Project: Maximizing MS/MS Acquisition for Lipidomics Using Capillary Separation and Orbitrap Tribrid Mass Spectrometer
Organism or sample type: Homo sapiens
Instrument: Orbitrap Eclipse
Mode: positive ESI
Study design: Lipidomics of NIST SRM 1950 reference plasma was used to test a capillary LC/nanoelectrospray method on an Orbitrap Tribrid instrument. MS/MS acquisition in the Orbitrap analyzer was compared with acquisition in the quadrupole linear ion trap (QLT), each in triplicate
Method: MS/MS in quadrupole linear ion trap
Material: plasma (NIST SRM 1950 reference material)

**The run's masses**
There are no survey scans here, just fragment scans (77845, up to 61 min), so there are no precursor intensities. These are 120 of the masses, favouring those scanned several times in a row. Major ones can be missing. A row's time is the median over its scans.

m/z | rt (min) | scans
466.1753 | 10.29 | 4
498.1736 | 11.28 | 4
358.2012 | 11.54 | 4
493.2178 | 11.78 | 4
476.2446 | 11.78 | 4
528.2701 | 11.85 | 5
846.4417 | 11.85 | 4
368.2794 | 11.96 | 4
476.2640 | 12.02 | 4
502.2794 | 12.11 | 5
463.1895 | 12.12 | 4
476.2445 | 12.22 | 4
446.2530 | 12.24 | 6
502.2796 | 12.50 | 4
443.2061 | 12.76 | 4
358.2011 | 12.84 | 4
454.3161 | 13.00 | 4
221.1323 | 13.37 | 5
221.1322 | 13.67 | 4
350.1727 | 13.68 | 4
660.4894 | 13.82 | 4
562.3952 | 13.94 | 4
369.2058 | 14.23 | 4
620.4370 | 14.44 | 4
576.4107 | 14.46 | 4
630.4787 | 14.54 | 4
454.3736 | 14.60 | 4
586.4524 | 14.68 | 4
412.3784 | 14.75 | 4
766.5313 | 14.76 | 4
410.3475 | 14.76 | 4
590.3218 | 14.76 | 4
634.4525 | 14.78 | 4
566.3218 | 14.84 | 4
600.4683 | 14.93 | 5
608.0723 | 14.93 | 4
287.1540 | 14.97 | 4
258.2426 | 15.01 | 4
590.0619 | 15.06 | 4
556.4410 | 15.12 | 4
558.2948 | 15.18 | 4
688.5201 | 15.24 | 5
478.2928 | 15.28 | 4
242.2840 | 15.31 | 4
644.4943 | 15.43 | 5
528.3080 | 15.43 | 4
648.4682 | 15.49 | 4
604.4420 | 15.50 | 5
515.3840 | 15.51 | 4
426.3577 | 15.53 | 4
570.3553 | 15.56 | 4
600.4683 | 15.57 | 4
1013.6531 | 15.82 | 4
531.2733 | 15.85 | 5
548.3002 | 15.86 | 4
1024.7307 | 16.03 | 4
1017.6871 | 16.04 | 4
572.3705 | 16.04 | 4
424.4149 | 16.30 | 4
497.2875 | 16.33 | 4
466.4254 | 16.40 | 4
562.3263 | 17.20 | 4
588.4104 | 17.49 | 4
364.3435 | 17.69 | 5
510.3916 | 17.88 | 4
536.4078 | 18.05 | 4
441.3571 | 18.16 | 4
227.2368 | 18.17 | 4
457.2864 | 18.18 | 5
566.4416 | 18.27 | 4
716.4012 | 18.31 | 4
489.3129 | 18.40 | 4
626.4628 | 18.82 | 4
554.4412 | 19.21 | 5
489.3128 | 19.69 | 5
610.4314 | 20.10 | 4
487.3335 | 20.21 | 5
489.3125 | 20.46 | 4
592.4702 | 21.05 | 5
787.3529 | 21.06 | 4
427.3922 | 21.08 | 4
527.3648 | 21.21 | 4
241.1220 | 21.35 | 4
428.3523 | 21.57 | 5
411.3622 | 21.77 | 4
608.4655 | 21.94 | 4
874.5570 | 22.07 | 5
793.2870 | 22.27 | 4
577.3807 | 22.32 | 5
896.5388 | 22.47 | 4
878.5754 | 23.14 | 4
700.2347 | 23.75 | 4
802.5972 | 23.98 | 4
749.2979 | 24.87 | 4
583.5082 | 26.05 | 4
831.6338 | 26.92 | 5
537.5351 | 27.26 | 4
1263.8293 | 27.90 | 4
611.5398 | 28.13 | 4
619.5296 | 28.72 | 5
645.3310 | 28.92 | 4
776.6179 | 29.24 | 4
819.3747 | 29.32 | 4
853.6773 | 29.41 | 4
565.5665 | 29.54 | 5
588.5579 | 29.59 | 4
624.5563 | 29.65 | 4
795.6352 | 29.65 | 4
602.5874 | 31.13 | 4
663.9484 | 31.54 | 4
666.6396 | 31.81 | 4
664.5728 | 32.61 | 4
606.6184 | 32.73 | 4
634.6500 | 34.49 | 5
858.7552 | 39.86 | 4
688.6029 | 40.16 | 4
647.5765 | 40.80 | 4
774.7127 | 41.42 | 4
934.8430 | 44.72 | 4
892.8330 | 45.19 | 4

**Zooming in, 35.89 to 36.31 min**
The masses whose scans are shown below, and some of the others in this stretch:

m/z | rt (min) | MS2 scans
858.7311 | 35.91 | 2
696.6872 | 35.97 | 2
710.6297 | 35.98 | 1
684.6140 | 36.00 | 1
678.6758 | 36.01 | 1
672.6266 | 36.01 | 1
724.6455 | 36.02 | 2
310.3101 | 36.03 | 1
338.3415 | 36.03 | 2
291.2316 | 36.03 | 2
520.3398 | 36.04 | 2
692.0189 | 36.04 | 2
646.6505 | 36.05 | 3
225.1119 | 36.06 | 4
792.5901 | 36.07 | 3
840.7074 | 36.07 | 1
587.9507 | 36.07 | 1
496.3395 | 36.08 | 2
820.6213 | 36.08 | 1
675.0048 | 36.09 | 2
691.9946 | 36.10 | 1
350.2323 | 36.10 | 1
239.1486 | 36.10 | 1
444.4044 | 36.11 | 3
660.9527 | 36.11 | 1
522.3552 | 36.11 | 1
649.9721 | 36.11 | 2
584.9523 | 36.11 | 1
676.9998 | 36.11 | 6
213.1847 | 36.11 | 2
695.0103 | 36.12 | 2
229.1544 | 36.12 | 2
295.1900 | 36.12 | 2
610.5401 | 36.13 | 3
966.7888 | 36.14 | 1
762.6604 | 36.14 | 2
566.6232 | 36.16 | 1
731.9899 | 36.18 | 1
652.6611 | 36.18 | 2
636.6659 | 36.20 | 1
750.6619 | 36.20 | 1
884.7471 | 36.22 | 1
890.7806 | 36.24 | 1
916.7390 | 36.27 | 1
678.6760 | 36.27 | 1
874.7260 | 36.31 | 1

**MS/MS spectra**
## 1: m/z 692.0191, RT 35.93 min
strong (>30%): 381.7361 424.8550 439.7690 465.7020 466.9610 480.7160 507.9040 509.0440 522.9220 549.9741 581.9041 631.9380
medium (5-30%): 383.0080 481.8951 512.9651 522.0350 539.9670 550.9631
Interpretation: Reads as inorganic or metal-containing ion.

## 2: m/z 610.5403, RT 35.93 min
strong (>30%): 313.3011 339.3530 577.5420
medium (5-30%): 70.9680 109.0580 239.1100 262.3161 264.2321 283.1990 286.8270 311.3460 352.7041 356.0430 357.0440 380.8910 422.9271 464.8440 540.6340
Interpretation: Ion formula probably C37H72NO5+. Much of the strong signal is not assigned to this ion.

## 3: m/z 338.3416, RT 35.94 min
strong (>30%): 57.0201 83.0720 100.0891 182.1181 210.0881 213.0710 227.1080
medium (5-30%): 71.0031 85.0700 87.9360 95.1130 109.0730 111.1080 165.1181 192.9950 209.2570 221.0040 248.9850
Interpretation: Ion formula probably C22H44NO+. Much of the strong signal is not assigned to this ion.

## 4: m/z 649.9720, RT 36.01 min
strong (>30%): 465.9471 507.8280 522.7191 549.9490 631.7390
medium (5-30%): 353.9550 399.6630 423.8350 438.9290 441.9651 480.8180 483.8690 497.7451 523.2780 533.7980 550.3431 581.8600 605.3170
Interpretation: Reads as inorganic or metal-containing ion.

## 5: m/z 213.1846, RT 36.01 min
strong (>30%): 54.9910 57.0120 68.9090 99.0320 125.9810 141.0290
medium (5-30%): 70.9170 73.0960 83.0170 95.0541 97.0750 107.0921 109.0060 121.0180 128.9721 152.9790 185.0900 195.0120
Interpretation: Unassigned.

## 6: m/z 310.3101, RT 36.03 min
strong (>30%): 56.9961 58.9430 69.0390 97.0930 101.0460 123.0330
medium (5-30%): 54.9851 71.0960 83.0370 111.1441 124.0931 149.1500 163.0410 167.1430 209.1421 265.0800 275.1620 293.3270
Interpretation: No confident match or formula.

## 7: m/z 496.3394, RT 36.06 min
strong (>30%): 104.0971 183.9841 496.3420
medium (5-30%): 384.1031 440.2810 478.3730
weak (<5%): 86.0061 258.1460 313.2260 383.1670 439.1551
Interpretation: Ion formula C24H51NO7P+; adduct and structure open. A better scan would help confirm this. Much of the strong signal is not assigned to this ion.

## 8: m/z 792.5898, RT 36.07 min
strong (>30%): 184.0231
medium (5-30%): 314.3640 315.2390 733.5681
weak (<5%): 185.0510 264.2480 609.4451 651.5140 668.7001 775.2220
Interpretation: Ion formula probably C46H83NO7P+. A better scan would help confirm this.

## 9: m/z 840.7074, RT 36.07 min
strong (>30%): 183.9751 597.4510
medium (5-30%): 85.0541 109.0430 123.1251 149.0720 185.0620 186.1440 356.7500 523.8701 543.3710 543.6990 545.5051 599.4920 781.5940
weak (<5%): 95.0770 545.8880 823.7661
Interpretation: Ion formula probably C53H94NO6+.

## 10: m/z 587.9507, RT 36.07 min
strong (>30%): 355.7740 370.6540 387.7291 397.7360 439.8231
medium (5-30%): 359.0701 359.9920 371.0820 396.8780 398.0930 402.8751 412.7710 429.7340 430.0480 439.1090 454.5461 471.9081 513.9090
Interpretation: Reads as inorganic or metal-containing ion.

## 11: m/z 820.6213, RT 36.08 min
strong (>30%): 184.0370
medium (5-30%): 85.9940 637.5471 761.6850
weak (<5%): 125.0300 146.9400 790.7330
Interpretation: Ion formula probably C48H87NO7P+. Likely class: Glycerophospholipids.
Peaks: m/z 184.0370 C4H11NO5P+

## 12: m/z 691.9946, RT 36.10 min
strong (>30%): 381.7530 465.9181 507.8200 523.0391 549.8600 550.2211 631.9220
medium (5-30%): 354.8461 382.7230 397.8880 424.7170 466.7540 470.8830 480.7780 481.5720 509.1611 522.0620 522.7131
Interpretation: Reads as inorganic or metal-containing ion.

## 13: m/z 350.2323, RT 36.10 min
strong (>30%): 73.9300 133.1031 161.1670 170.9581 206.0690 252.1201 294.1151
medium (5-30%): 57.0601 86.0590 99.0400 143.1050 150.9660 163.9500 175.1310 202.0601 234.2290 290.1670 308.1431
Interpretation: Ion formula probably C20H32NO4+. Much of the strong signal is not assigned to this ion.

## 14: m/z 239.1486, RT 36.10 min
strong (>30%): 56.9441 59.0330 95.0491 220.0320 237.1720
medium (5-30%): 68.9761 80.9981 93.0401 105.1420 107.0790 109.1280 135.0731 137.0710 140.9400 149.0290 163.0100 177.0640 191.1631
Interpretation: Unknown.

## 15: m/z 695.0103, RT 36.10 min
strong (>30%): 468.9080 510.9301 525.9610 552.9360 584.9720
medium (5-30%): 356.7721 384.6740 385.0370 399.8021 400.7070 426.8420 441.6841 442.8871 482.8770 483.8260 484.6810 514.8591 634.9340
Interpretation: Reads as inorganic or metal-containing ion.

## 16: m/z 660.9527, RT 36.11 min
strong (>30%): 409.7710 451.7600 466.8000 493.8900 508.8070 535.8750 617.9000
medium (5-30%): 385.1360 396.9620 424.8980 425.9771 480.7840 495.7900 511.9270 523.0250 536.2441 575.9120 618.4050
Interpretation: Reads as inorganic or metal-containing ion.

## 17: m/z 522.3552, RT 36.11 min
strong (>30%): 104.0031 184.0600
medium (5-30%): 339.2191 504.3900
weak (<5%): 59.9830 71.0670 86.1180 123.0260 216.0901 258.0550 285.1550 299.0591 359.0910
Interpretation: Ion formula probably C26H53NO7P+.
Peaks: m/z 184.0600 C8H10NO4+

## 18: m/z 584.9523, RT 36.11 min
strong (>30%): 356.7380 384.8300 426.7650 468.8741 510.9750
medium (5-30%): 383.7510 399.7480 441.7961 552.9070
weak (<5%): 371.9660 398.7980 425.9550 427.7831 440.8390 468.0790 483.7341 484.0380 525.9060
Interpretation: Reads as inorganic or metal-containing ion.

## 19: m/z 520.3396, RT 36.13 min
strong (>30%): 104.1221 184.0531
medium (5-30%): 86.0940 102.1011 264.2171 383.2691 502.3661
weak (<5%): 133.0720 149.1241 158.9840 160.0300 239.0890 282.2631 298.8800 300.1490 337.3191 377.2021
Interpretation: Ion formula C26H51NO7P+; adduct and structure open. A better scan would help confirm this.

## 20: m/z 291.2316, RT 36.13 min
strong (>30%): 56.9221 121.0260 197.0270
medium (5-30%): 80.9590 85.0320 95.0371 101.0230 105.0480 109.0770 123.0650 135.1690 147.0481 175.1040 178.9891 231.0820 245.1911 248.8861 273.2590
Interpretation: No annotation.

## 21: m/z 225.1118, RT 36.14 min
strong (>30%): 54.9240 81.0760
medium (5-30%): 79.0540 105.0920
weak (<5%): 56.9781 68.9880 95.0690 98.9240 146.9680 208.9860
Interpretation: Ion formula C12H17O4+; adduct and structure open. A better scan would help confirm this.

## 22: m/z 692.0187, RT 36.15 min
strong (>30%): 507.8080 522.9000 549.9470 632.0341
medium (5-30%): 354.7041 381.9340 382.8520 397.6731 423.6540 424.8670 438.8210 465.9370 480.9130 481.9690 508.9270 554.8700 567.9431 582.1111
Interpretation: Reads as inorganic or metal-containing ion.

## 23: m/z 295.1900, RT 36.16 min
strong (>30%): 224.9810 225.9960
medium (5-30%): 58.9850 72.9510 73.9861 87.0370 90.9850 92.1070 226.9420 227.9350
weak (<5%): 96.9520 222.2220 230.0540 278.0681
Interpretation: Reads as siloxane background ion. A better scan would help confirm this.

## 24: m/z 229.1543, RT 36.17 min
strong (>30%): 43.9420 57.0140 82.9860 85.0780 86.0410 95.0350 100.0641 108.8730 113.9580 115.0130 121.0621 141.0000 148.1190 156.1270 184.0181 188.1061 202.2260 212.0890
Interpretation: Ion formula probably C11H21N2O3+. A better scan would help confirm this. Much of the strong signal is not assigned to this ion.

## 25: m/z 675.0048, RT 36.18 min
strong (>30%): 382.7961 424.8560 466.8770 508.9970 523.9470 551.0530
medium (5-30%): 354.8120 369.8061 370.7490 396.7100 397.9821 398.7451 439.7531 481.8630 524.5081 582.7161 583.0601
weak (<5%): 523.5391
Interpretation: Reads as inorganic or metal-containing ion.

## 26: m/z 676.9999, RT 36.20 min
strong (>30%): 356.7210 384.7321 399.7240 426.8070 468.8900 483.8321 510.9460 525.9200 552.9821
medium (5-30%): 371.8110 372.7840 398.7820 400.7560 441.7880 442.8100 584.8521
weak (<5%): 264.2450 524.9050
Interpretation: Reads as inorganic or metal-containing ion.

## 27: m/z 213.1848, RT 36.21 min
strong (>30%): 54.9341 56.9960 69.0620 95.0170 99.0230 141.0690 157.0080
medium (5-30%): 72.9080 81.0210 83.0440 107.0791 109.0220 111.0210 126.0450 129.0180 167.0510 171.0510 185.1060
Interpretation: Ion formula probably C13H25O2+. Much of the strong signal is not assigned to this ion.

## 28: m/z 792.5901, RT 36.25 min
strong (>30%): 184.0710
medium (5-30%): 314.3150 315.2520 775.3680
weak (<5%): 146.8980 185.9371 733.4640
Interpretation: Ion formula probably C46H83NO7P+.

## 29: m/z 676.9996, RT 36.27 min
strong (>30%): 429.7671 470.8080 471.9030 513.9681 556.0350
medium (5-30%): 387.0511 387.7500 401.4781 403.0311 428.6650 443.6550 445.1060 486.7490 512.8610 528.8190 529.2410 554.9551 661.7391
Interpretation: Reads as inorganic or metal-containing ion. A better scan would help confirm this.

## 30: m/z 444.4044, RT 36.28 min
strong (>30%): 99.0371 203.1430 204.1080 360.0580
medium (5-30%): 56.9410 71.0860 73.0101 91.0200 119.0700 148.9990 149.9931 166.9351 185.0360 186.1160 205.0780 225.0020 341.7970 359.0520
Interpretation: Ion formula probably C26H54NO4+. Much of the strong signal is not assigned to this ion.

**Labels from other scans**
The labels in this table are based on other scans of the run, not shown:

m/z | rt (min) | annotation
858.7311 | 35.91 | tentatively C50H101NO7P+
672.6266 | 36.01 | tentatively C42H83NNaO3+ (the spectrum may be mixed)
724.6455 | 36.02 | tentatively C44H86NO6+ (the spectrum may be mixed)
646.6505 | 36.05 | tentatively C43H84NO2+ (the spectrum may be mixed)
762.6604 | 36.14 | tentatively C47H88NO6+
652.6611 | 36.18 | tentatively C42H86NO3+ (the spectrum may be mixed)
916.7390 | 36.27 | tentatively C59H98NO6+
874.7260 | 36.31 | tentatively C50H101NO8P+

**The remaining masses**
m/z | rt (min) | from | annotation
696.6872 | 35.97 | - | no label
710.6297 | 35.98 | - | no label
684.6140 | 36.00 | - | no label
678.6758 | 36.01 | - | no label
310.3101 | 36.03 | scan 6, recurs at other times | no label (perhaps background, or a peak's tail)
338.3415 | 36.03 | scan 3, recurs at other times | tentatively C22H44NO+ (the spectrum may be mixed) (perhaps background, or a peak's tail)
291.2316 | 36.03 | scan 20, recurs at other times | no label (perhaps background, or a peak's tail)
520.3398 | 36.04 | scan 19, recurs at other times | probably C26H51NO7P+ (perhaps background, or a peak's tail)
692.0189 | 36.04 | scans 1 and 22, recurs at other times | probably an inorganic or metal-containing ion (perhaps background, or a peak's tail)
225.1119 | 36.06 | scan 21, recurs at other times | probably C12H17O4+ (perhaps background, or a peak's tail)
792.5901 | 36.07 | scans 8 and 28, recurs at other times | tentatively C46H83NO7P+ (perhaps background, or a peak's tail)
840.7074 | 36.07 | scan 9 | tentatively C53H94NO6+
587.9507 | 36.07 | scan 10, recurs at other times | probably an inorganic or metal-containing ion (perhaps background, or a peak's tail)
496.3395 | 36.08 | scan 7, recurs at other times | probably C24H51NO7P+ (the spectrum may be mixed) (perhaps background, or a peak's tail)
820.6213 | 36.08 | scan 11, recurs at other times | tentatively C48H87NO7P+ (perhaps background, or a peak's tail)
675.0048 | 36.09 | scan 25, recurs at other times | probably an inorganic or metal-containing ion (perhaps background, or a peak's tail)
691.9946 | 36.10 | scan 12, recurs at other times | probably an inorganic or metal-containing ion (perhaps background, or a peak's tail)
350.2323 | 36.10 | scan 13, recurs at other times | tentatively C20H32NO4+ (the spectrum may be mixed) (perhaps background, or a peak's tail)
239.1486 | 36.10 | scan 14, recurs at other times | no label (perhaps background, or a peak's tail)
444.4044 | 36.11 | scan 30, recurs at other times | tentatively C26H54NO4+ (the spectrum may be mixed) (perhaps background, or a peak's tail)
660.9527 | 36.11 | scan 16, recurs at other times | probably an inorganic or metal-containing ion (perhaps background, or a peak's tail)
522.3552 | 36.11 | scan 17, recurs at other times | tentatively C26H53NO7P+ (perhaps background, or a peak's tail)
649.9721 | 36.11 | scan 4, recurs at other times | probably an inorganic or metal-containing ion (perhaps background, or a peak's tail)
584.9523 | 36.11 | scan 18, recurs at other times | probably an inorganic or metal-containing ion (perhaps background, or a peak's tail)
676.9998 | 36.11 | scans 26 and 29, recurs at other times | probably an inorganic or metal-containing ion (perhaps background, or a peak's tail)
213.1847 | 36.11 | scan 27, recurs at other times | tentatively C13H25O2+ (the spectrum may be mixed) (perhaps background, or a peak's tail)
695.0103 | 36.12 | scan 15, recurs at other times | probably an inorganic or metal-containing ion (perhaps background, or a peak's tail)
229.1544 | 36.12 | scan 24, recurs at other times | tentatively C11H21N2O3+ (the spectrum may be mixed) (perhaps background, or a peak's tail)
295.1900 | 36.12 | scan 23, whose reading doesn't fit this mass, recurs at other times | no label (perhaps background, or a peak's tail)
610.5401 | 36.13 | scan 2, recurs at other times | tentatively C37H72NO5+ (the spectrum may be mixed) (perhaps background, or a peak's tail)
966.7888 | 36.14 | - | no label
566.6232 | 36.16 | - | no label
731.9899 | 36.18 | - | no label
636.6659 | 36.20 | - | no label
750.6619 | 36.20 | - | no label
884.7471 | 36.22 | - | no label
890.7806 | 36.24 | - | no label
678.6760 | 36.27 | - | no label